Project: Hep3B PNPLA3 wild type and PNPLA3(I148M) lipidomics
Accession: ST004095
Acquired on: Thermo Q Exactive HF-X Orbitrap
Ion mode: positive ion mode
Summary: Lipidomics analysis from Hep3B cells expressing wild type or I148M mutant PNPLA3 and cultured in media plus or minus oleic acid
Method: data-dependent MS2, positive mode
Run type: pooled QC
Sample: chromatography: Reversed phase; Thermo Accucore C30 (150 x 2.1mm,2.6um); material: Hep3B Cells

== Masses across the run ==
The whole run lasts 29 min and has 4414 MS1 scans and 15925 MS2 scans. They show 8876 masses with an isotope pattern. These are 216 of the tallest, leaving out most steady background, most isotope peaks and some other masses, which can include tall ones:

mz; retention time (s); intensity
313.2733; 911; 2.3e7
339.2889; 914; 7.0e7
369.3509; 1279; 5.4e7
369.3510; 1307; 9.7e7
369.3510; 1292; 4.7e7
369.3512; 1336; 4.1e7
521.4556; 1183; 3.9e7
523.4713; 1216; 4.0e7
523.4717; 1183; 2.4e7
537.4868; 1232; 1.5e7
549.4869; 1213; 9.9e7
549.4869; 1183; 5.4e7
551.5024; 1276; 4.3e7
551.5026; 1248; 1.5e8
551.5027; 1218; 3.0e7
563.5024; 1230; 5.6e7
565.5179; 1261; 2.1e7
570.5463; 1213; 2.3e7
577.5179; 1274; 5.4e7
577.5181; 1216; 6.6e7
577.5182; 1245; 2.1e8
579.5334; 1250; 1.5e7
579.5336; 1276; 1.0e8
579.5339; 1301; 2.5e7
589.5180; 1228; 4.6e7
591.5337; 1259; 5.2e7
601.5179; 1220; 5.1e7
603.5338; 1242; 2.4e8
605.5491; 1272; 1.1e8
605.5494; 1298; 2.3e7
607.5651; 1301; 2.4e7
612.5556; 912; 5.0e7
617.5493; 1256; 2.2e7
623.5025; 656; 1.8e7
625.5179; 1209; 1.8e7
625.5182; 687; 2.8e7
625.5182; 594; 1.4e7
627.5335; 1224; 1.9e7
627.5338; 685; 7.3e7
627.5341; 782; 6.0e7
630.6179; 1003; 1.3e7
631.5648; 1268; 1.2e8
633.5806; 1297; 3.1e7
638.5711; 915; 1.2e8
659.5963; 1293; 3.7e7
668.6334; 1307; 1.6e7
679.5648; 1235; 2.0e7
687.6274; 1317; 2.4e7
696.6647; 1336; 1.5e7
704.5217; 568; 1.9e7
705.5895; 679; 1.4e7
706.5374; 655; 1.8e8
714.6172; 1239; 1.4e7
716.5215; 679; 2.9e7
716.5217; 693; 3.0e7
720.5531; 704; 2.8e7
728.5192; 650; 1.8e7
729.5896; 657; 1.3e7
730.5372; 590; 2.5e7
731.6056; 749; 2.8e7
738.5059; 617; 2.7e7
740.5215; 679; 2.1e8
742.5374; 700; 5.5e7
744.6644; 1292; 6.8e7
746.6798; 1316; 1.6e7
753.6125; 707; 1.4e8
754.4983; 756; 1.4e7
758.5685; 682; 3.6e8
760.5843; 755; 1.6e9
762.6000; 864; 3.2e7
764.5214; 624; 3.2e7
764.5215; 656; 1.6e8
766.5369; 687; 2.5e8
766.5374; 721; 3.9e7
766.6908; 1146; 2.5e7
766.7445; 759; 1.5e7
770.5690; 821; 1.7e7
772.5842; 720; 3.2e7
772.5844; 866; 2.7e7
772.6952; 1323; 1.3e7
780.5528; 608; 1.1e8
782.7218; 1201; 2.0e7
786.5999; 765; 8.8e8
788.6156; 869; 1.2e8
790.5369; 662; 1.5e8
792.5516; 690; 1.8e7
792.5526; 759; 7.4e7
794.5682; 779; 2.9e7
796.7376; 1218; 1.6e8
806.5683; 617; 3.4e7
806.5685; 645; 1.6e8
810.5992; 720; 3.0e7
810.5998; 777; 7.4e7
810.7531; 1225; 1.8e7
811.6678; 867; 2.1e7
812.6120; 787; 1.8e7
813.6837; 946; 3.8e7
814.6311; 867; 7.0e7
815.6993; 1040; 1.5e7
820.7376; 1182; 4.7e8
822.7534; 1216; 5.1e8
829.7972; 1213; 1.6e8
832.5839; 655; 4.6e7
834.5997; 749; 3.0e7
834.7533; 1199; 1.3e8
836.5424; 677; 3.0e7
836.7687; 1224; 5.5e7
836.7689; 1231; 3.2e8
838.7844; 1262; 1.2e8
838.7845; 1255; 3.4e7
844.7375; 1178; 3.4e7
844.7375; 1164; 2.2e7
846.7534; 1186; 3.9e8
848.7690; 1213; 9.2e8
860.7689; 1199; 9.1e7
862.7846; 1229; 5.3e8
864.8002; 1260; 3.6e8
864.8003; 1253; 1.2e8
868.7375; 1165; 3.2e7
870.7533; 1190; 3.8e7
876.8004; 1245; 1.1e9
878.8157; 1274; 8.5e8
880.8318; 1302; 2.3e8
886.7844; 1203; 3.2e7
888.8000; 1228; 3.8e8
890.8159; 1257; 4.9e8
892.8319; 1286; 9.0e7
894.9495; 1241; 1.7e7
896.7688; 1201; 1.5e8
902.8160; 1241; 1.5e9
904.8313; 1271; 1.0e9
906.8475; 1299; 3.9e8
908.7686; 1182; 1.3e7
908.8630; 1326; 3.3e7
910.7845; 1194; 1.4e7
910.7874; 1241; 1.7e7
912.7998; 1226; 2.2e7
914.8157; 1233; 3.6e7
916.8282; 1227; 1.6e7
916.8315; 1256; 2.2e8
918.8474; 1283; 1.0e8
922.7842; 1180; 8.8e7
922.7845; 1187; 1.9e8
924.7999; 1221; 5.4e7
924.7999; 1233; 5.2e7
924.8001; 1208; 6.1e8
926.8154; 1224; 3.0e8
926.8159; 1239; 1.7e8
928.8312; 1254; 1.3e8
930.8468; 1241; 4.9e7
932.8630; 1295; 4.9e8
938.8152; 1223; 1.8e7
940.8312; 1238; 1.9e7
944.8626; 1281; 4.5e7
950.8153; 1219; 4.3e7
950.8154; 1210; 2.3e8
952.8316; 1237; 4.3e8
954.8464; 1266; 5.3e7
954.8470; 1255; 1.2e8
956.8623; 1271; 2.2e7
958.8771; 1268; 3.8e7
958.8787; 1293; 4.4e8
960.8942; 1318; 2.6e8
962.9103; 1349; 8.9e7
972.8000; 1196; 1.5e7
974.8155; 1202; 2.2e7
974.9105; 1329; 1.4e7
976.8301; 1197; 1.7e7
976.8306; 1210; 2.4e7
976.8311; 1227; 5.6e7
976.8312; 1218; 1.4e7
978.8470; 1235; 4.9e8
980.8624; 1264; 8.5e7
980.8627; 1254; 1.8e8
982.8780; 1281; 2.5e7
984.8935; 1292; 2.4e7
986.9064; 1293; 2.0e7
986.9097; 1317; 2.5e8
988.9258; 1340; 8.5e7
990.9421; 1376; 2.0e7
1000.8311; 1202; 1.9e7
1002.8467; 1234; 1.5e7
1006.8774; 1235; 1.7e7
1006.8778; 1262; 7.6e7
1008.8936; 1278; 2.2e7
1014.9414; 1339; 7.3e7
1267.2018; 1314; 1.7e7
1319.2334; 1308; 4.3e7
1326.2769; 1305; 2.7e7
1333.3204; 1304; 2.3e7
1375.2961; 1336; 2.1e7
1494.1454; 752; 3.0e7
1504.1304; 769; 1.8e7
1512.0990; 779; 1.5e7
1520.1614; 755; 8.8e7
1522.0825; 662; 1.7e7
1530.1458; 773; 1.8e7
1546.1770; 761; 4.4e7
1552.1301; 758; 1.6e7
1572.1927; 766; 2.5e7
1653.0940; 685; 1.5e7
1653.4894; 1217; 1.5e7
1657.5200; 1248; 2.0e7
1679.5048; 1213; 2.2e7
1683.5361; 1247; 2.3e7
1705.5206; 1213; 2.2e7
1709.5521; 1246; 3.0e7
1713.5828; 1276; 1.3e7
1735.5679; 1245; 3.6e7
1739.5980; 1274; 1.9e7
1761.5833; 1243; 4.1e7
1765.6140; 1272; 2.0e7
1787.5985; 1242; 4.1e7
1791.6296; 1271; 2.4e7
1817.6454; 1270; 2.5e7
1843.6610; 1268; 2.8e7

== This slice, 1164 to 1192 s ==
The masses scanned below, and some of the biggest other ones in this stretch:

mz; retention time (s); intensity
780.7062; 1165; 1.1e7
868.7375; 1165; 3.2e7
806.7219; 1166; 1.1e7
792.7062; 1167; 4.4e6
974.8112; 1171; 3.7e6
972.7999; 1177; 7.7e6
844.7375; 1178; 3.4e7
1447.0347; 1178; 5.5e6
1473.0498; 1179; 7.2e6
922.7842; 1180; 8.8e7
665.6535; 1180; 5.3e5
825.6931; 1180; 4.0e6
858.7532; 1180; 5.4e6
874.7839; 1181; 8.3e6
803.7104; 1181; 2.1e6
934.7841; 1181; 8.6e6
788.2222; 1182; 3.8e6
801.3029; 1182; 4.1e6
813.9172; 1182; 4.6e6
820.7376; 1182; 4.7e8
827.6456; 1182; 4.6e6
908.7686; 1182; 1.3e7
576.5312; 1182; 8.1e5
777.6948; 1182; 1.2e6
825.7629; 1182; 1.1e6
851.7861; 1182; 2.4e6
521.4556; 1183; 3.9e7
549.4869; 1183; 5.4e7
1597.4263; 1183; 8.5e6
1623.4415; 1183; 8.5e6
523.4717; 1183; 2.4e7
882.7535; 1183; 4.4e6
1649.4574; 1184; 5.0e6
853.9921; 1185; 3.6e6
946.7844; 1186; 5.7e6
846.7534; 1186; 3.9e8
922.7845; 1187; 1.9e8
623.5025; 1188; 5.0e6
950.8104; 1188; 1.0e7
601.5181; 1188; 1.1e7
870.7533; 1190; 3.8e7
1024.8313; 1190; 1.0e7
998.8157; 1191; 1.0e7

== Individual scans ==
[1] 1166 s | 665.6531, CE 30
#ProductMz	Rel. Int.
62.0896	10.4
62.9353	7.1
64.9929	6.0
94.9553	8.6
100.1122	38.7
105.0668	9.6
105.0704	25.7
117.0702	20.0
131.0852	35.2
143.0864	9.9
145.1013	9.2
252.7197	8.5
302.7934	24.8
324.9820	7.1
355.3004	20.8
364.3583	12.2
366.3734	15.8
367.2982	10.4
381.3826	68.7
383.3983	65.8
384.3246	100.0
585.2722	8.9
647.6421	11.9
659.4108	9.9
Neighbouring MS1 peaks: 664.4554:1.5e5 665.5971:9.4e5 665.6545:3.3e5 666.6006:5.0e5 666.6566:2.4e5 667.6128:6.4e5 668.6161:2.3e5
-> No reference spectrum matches. Formula: undetermined. The spectrum may be mixed.

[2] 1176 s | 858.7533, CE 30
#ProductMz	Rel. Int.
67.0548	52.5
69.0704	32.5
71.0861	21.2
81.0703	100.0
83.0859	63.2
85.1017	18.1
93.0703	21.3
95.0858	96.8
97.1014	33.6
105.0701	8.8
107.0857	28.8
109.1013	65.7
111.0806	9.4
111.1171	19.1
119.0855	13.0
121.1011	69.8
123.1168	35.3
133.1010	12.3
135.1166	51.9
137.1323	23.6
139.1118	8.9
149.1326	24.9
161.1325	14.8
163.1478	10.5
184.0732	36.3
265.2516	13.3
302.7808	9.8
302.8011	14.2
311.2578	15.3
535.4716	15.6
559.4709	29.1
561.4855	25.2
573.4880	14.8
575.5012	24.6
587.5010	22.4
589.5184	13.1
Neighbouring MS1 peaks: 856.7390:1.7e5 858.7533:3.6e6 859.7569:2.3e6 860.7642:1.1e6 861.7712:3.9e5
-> Lipid: TG 51:4 (C54H96O6, [M+NH4]+).
Assigned peaks: 67.0548 C5H7+ | 69.0704 C5H9+ | 71.0861 C5H11+ | 81.0703 C6H9+ | 83.0859 C6H11+ | 85.1017 C6H13+ | 93.0703 C7H9+ | 95.0858 C7H11+ | 97.1014 C7H13+ | 105.0701 C8H9+ | 107.0857 C8H11+ | 109.1013 C8H13+ | 111.0806 C7H11O+ | 111.1171 C8H15+ | 119.0855 C9H11+ | 121.1011 C9H13+ | 123.1168 C9H15+ | 133.1010 C10H13+ | 135.1166 C10H15+ | 137.1323 C10H17+ | 139.1118 C9H15O+ | 149.1326 C11H17+ | 161.1325 C12H17+ | 163.1478 C12H19+ | 573.4880 C37H65O4+

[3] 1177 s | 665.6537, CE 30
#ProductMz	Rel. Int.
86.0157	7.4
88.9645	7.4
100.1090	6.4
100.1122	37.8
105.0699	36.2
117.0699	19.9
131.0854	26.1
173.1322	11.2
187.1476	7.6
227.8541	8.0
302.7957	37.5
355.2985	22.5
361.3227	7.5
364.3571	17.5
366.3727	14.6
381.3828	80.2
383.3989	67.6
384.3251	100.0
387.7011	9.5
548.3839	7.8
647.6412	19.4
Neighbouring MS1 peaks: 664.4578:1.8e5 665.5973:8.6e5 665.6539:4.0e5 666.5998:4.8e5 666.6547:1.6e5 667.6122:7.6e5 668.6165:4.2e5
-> Tentative composition C42H85N2O3+. The spectrum may be mixed.

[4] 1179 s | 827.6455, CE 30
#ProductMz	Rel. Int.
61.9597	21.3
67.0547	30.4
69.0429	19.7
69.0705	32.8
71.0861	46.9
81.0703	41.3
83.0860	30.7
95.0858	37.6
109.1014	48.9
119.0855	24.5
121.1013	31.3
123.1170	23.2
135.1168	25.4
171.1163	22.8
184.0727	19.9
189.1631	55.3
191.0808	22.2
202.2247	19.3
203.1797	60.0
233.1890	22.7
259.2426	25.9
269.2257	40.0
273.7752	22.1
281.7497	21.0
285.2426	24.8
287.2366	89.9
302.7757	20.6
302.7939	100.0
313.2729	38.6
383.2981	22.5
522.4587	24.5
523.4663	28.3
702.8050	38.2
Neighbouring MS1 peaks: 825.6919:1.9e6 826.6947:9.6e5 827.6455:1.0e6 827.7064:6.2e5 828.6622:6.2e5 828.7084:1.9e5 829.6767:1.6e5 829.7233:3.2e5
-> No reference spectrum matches. Formula: undetermined.

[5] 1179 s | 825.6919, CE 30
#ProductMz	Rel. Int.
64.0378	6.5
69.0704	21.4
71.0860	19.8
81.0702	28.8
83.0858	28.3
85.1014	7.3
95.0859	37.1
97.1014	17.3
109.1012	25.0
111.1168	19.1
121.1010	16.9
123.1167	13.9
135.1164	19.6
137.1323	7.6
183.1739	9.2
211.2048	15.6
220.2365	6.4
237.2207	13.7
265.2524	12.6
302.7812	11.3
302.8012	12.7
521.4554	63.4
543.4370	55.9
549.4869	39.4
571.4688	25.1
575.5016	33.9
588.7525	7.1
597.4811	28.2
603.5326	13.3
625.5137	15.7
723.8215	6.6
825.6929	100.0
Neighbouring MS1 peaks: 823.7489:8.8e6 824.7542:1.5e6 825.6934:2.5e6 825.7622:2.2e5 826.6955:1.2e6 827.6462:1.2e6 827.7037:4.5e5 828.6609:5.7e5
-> Ion C51H94NaO6+, likely [M+Na]+ of C51H94O6; structure open.
Assigned peaks: 69.0704 C5H9+ | 71.0860 C5H11+ | 81.0702 C6H9+ | 83.0858 C6H11+ | 85.1014 C6H13+ | 95.0859 C7H11+ | 97.1014 C7H13+ | 109.1012 C8H13+ | 111.1168 C8H15+ | 121.1010 C9H13+ | 123.1167 C9H15+ | 135.1164 C10H15+ | 137.1323 C10H17+ | 183.1739 C12H23O+ | 265.2524 C18H33O+ | 521.4554 C31H62NaO4+ | 549.4869 C33H66NaO4+ | 575.5016 C35H68NaO4+ | 603.5326 C37H72NaO4+ | 825.6929 C51H94NaO6+ (precursor)

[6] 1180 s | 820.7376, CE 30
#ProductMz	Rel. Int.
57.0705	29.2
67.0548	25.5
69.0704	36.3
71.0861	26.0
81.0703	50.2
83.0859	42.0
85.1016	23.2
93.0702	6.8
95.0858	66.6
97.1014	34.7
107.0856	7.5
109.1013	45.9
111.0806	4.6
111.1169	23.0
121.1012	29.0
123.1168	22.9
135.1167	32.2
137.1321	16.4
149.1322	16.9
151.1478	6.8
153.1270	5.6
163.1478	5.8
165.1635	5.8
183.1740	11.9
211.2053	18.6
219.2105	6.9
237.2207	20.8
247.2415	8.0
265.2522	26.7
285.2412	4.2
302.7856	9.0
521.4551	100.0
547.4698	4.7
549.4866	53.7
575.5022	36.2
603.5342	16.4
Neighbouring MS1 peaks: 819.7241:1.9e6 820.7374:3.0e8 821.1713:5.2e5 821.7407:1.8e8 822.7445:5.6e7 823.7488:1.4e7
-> Elutes with scan 5, and together they fit one molecule, C51H94O6, as [M+Na]+ there and [M+NH4]+ here. triacylglycerol; TG 48:2; C51H94O6; [M+NH4]+.
Assigned peaks: 57.0705 C4H9+ | 67.0548 C5H7+ | 69.0704 C5H9+ | 71.0861 C5H11+ | 81.0703 C6H9+ | 83.0859 C6H11+ | 85.1016 C6H13+ | 93.0702 C7H9+ | 95.0858 C7H11+ | 97.1014 C7H13+ | 107.0856 C8H11+ | 109.1013 C8H13+ | 111.0806 C7H11O+ | 111.1169 C8H15+ | 121.1012 C9H13+ | 123.1168 C9H15+ | 135.1167 C10H15+ | 137.1321 C10H17+ | 149.1322 C11H17+ | 151.1478 C11H19+ | 153.1270 C10H17O+ | 163.1478 C12H19+ | 165.1635 C12H21+ | 183.1740 C12H23O+ | 211.2053 C14H27O+ | 219.2105 C16H27+ | 265.2522 C18H33O+ | 603.5342 C39H71O4+

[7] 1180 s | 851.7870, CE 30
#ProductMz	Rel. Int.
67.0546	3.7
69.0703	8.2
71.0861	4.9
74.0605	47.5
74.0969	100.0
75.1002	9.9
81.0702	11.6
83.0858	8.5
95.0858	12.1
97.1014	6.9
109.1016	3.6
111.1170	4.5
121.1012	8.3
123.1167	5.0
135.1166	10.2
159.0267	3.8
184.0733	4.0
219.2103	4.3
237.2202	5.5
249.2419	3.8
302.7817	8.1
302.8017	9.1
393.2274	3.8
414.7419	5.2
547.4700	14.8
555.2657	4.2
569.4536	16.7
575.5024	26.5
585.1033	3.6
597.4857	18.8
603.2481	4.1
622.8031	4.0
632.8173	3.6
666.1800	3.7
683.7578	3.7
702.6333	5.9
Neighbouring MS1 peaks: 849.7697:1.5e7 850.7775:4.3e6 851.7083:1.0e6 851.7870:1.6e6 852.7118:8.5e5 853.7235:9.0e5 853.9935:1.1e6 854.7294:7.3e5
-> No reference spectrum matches. Formula: undetermined.

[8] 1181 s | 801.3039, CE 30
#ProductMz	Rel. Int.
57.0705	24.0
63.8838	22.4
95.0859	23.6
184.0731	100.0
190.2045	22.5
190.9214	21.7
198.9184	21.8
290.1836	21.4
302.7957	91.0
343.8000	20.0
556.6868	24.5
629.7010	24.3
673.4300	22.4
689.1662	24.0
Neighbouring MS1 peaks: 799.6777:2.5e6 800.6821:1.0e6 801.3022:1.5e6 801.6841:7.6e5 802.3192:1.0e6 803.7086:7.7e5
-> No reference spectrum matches. Formula: undetermined.

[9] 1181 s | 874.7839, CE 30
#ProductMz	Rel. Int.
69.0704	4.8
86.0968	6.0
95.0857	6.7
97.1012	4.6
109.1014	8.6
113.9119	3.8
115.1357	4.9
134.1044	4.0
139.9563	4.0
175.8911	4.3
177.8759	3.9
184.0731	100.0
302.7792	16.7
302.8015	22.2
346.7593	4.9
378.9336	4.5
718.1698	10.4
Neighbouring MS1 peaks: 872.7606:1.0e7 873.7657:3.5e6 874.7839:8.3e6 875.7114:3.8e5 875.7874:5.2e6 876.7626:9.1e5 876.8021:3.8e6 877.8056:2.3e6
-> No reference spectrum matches. Formula: undetermined.

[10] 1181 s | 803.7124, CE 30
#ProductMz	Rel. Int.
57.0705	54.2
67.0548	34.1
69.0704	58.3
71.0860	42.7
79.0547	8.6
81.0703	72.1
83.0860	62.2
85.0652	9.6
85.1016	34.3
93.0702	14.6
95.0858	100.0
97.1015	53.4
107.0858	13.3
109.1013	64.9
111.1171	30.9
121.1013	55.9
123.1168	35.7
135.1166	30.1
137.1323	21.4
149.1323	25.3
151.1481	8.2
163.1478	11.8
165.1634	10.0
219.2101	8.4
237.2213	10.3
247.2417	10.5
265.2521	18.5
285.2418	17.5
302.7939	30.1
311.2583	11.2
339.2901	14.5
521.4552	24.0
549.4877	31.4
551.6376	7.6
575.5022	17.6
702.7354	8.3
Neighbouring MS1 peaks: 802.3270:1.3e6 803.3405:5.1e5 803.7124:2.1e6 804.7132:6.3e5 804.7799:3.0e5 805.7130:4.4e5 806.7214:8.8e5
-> Elutes with scan 6, and together they fit one molecule, C51H94O6, as [M+NH4]+ there and [M+H]+ here. The ion is then C51H95O6+.
Assigned peaks: 57.0705 C4H9+ | 67.0548 C5H7+ | 69.0704 C5H9+ | 71.0860 C5H11+ | 79.0547 C6H7+ | 81.0703 C6H9+ | 83.0860 C6H11+ | 85.0652 C5H9O+ | 85.1016 C6H13+ | 93.0702 C7H9+ | 95.0858 C7H11+ | 97.1015 C7H13+ | 107.0858 C8H11+ | 109.1013 C8H13+ | 111.1171 C8H15+ | 121.1013 C9H13+ | 123.1168 C9H15+ | 135.1166 C10H15+ | 137.1323 C10H17+ | 149.1323 C11H17+ | 151.1481 C11H19+ | 163.1478 C12H19+ | 165.1634 C12H21+ | 237.2213 C16H29O+ | 247.2417 C18H31+ | 311.2583 C19H35O3+ | 339.2901 C21H39O3+ | 549.4877 C35H65O4+

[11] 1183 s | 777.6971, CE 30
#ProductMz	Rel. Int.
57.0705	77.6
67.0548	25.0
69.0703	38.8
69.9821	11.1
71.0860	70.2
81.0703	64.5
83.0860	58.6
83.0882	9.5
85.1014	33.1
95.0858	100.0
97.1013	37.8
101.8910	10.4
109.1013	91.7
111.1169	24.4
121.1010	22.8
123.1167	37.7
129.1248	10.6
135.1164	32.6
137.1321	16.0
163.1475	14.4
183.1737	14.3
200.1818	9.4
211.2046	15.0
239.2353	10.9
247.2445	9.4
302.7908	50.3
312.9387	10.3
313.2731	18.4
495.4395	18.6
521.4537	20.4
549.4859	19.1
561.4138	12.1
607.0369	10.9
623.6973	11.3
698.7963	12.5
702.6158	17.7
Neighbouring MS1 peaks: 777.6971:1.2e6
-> Tentative composition C49H93O6+.
Assigned peaks: 57.0705 C4H9+ | 67.0548 C5H7+ | 69.0703 C5H9+ | 71.0860 C5H11+ | 81.0703 C6H9+ | 83.0860 C6H11+ | 85.1014 C6H13+ | 95.0858 C7H11+ | 97.1013 C7H13+ | 109.1013 C8H13+ | 111.1169 C8H15+ | 121.1010 C9H13+ | 123.1167 C9H15+ | 135.1164 C10H15+ | 137.1321 C10H17+ | 702.6158 C45H82O5+•

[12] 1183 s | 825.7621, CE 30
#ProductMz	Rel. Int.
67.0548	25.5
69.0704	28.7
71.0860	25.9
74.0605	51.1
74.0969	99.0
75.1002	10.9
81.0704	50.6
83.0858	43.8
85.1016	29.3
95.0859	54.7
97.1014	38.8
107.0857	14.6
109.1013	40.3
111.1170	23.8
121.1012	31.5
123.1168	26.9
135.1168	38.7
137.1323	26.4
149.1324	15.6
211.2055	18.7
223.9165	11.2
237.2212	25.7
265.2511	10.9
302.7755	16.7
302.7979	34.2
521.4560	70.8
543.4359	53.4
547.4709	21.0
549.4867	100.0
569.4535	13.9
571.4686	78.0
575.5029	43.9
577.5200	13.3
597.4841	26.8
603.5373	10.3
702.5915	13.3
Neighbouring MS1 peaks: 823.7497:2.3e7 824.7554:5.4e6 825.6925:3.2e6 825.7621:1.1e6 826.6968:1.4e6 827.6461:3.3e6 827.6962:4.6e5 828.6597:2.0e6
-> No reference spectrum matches. Formula: undetermined. The spectrum may be mixed.

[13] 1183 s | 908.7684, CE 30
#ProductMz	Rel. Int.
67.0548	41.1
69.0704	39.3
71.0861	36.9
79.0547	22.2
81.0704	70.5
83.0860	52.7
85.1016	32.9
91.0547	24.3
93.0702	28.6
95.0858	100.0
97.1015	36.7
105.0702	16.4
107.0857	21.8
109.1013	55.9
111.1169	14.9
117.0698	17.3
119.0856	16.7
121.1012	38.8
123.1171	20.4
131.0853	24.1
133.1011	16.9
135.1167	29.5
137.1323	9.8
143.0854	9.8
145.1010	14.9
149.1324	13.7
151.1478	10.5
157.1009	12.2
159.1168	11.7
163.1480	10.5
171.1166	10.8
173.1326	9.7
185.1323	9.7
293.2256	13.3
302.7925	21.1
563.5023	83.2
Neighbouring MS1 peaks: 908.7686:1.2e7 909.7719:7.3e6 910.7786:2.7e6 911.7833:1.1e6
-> Tentative composition C58H102NO6+.
Assigned peaks: 67.0548 C5H7+ | 69.0704 C5H9+ | 71.0861 C5H11+ | 79.0547 C6H7+ | 81.0704 C6H9+ | 83.0860 C6H11+ | 85.1016 C6H13+ | 91.0547 C7H7+ | 93.0702 C7H9+ | 95.0858 C7H11+ | 97.1015 C7H13+ | 105.0702 C8H9+ | 107.0857 C8H11+ | 109.1013 C8H13+ | 111.1169 C8H15+ | 117.0698 C9H9+ | 119.0856 C9H11+ | 121.1012 C9H13+ | 123.1171 C9H15+ | 131.0853 C10H11+ | 133.1011 C10H13+ | 135.1167 C10H15+ | 137.1323 C10H17+ | 143.0854 C11H11+ | 145.1010 C11H13+ | 149.1324 C11H17+ | 151.1478 C11H19+ | 157.1009 C12H13+ | 159.1168 C12H15+ | 163.1480 C12H19+ | 171.1166 C13H15+ | 173.1326 C13H17+ | 185.1323 C14H17+

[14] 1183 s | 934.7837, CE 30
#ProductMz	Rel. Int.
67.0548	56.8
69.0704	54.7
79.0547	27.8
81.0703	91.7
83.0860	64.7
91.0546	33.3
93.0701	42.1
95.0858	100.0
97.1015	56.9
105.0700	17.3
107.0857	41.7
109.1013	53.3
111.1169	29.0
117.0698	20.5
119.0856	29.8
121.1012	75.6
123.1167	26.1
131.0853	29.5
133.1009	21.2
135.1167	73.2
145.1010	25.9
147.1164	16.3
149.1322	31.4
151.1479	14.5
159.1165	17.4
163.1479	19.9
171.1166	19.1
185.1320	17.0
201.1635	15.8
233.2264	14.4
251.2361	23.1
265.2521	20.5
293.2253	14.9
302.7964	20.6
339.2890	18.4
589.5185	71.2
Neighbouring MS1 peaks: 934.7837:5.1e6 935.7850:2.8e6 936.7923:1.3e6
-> Ion C60H104NO6+, likely [M+NH4]+ of C60H100O6; structure open.
Assigned peaks: 67.0548 C5H7+ | 69.0704 C5H9+ | 79.0547 C6H7+ | 81.0703 C6H9+ | 83.0860 C6H11+ | 91.0546 C7H7+ | 93.0701 C7H9+ | 95.0858 C7H11+ | 97.1015 C7H13+ | 105.0700 C8H9+ | 107.0857 C8H11+ | 109.1013 C8H13+ | 111.1169 C8H15+ | 117.0698 C9H9+ | 119.0856 C9H11+ | 121.1012 C9H13+ | 123.1167 C9H15+ | 131.0853 C10H11+ | 133.1009 C10H13+ | 135.1167 C10H15+ | 145.1010 C11H13+ | 147.1164 C11H15+ | 149.1322 C11H17+ | 151.1479 C11H19+ | 159.1165 C12H15+ | 163.1479 C12H19+ | 171.1166 C13H15+ | 185.1320 C14H17+ | 201.1635 C15H21+ | 233.2264 C17H29+

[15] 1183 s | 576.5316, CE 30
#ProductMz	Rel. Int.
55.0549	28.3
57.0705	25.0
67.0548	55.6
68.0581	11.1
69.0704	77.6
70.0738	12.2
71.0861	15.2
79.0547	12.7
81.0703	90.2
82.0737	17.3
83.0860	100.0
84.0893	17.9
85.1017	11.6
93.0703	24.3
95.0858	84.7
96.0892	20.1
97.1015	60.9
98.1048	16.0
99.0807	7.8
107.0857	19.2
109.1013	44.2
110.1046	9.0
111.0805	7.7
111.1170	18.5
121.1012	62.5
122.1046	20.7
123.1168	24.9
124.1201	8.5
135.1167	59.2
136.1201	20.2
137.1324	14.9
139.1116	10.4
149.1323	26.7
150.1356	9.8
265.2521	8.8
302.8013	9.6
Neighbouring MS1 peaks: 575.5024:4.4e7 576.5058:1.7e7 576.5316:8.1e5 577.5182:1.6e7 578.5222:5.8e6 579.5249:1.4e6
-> Tentative composition C37H70NO3+. The spectrum may be mixed.
Assigned peaks: 55.0549 C4H7+ | 57.0705 C4H9+ | 67.0548 C5H7+ | 69.0704 C5H9+ | 71.0861 C5H11+ | 79.0547 C6H7+ | 81.0703 C6H9+ | 83.0860 C6H11+ | 85.1017 C6H13+ | 93.0703 C7H9+ | 95.0858 C7H11+ | 97.1015 C7H13+ | 99.0807 C6H11O+ | 107.0857 C8H11+ | 109.1013 C8H13+ | 111.0805 C7H11O+ | 111.1170 C8H15+ | 121.1012 C9H13+ | 123.1168 C9H15+ | 135.1167 C10H15+ | 137.1324 C10H17+ | 139.1116 C9H15O+ | 149.1323 C11H17+
Structure candidates for C37H66O3 [M+NH4]+, most likely first: 0.04 heptatriaconta-9,28-diene-18,19,20-trione, CCCCCCCCC=CCCCCCCCC(=O)C(=O)C(=O)CCCCCCCC=CCCCCCCCC | 0.03 Epomusenin A, CCCCCCCCCCCCC=CCCC1OC1CCCCCCCCCCCCCCC1=CC(C)OC1=O | 0.03 CCC=CCC=CCC=CCCCCCCCCOC(=O)OCCCCCCCCC=CCCCCCCCC | 0.90 not listed

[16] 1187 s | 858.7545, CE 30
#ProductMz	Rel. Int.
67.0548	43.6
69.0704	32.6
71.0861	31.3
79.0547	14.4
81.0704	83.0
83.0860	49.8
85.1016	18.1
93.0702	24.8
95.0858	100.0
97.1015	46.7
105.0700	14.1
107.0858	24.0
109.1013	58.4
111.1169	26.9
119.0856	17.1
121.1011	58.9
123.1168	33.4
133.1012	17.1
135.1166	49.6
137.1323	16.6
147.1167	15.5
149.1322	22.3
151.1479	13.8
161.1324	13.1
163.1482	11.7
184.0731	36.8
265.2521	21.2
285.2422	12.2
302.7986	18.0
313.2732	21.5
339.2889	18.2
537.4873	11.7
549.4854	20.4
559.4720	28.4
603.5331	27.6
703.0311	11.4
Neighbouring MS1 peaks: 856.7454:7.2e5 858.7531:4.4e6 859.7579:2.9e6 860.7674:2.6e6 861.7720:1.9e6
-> triacylglycerol; TG 51:4; C54H96O6; [M+NH4]+.
Assigned peaks: 67.0548 C5H7+ | 69.0704 C5H9+ | 71.0861 C5H11+ | 79.0547 C6H7+ | 81.0704 C6H9+ | 83.0860 C6H11+ | 85.1016 C6H13+ | 93.0702 C7H9+ | 95.0858 C7H11+ | 97.1015 C7H13+ | 105.0700 C8H9+ | 107.0858 C8H11+ | 109.1013 C8H13+ | 111.1169 C8H15+ | 119.0856 C9H11+ | 121.1011 C9H13+ | 123.1168 C9H15+ | 133.1012 C10H13+ | 135.1166 C10H15+ | 137.1323 C10H17+ | 147.1167 C11H15+ | 149.1322 C11H17+ | 151.1479 C11H19+ | 161.1324 C12H17+ | 163.1482 C12H19+ | 285.2422 C17H33O3+ | 559.4720 C36H63O4+

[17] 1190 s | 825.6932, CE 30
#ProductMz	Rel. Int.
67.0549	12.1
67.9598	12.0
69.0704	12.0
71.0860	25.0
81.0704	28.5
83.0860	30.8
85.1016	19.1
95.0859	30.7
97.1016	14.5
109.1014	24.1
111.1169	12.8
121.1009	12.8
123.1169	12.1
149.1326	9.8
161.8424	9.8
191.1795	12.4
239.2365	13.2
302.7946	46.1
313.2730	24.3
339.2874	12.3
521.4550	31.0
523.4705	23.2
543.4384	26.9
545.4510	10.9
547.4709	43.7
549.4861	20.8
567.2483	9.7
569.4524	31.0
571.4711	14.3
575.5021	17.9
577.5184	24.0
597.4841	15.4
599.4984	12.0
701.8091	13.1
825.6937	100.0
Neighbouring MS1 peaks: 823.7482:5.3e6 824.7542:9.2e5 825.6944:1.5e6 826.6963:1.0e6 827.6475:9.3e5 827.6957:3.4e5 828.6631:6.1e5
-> Comes out with scan 6, and together they fit one molecule, C51H94O6, as [M+NH4]+ there and [M+Na]+ here. So this ion is probably C51H94NaO6+.
Assigned peaks: 67.0549 C5H7+ | 69.0704 C5H9+ | 71.0860 C5H11+ | 81.0704 C6H9+ | 83.0860 C6H11+ | 85.1016 C6H13+ | 95.0859 C7H11+ | 97.1016 C7H13+ | 109.1014 C8H13+ | 111.1169 C8H15+ | 121.1009 C9H13+ | 123.1169 C9H15+ | 149.1326 C11H17+ | 191.1795 C14H23+ | 239.2365 C16H31O+ | 339.2874 C19H40NaO3+ | 521.4550 C31H62NaO4+ | 523.4705 C31H64NaO4+ | 543.4384 C33H60NaO4+ | 547.4709 C33H64NaO4+ | 549.4861 C33H66NaO4+ | 571.4711 C35H64NaO4+ | 575.5021 C35H68NaO4+ | 577.5184 C35H70NaO4+ | 825.6937 C51H94NaO6+ (precursor)

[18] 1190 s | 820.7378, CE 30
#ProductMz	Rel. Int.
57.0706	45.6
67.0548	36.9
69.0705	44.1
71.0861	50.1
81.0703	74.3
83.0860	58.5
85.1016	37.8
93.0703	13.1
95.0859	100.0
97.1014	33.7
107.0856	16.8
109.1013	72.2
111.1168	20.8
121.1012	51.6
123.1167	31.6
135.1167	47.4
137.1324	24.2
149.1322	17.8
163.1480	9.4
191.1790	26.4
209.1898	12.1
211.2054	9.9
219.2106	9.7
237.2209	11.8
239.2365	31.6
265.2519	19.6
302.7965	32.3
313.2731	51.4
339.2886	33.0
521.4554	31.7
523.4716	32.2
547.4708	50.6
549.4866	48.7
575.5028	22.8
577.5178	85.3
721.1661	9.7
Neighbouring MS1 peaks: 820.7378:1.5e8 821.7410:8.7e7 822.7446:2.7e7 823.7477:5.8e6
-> Elutes with scan 5, and together they fit one molecule, C51H94O6, as [M+Na]+ there and [M+NH4]+ here. [M+NH4]+ of TG 48:2, C51H94O6 (rule-based lipid annotation). Only the total of carbons and double bonds is known.
Assigned peaks: 57.0706 C4H9+ | 67.0548 C5H7+ | 69.0705 C5H9+ | 71.0861 C5H11+ | 81.0703 C6H9+ | 83.0860 C6H11+ | 85.1016 C6H13+ | 93.0703 C7H9+ | 95.0859 C7H11+ | 97.1014 C7H13+ | 107.0856 C8H11+ | 109.1013 C8H13+ | 111.1168 C8H15+ | 121.1012 C9H13+ | 123.1167 C9H15+ | 135.1167 C10H15+ | 137.1324 C10H17+ | 149.1322 C11H17+ | 163.1480 C12H19+ | 191.1790 C14H23+ | 209.1898 C14H25O+ | 211.2054 C14H27O+ | 219.2106 C16H27+ | 237.2209 C16H29O+

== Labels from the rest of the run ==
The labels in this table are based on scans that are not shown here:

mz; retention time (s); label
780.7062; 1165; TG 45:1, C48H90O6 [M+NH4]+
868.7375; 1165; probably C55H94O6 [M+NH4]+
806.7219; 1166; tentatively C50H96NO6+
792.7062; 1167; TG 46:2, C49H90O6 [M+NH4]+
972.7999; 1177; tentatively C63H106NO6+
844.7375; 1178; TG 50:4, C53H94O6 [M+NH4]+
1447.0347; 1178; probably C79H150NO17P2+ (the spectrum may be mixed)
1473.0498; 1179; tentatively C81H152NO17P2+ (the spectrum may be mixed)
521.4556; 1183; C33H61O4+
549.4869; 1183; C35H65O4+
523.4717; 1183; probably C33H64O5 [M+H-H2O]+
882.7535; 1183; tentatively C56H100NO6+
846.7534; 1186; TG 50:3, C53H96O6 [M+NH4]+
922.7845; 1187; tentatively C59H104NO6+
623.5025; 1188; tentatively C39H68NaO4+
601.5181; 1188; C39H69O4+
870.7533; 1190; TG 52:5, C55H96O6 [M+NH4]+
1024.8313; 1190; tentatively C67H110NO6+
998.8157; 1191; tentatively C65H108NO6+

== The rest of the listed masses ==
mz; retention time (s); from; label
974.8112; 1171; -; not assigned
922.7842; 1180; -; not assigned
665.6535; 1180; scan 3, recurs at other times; tentatively C42H85N2O3+ (the spectrum may be mixed) (perhaps background, or a peak's tail)
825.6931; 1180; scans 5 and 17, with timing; probably [M+Na]+ of the molecule that gives 820.7376 (TG 48:2)
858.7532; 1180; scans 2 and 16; TG 51:4, C54H96O6 [M+NH4]+
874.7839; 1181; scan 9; not assigned
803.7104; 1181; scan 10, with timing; probably [M+H]+ of the molecule that gives 820.7376 (TG 48:2)
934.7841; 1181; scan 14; probably C60H100O6 [M+NH4]+
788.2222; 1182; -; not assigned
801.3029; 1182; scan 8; not assigned
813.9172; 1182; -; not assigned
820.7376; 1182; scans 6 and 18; TG 48:2, C51H94O6 [M+NH4]+
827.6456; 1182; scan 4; not assigned
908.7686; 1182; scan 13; tentatively C58H102NO6+
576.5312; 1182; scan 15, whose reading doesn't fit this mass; not assigned
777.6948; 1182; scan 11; tentatively C49H93O6+
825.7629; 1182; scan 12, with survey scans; probably an isotope peak of 820.7376
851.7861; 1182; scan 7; not assigned
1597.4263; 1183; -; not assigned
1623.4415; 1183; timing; probably [2M+NH4]+ of the molecule that gives 820.7376 (TG 48:2)
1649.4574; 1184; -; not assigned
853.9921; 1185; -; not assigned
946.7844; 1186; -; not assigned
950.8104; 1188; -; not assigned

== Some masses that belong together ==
- At 1182 s, 4 masses probably come from one molecule, TG 48:2 (C51H94O6): 820.7376 [M+NH4]+, 803.7104 [M+H]+, 825.6931 [M+Na]+ and 1623.4415 [2M+NH4]+.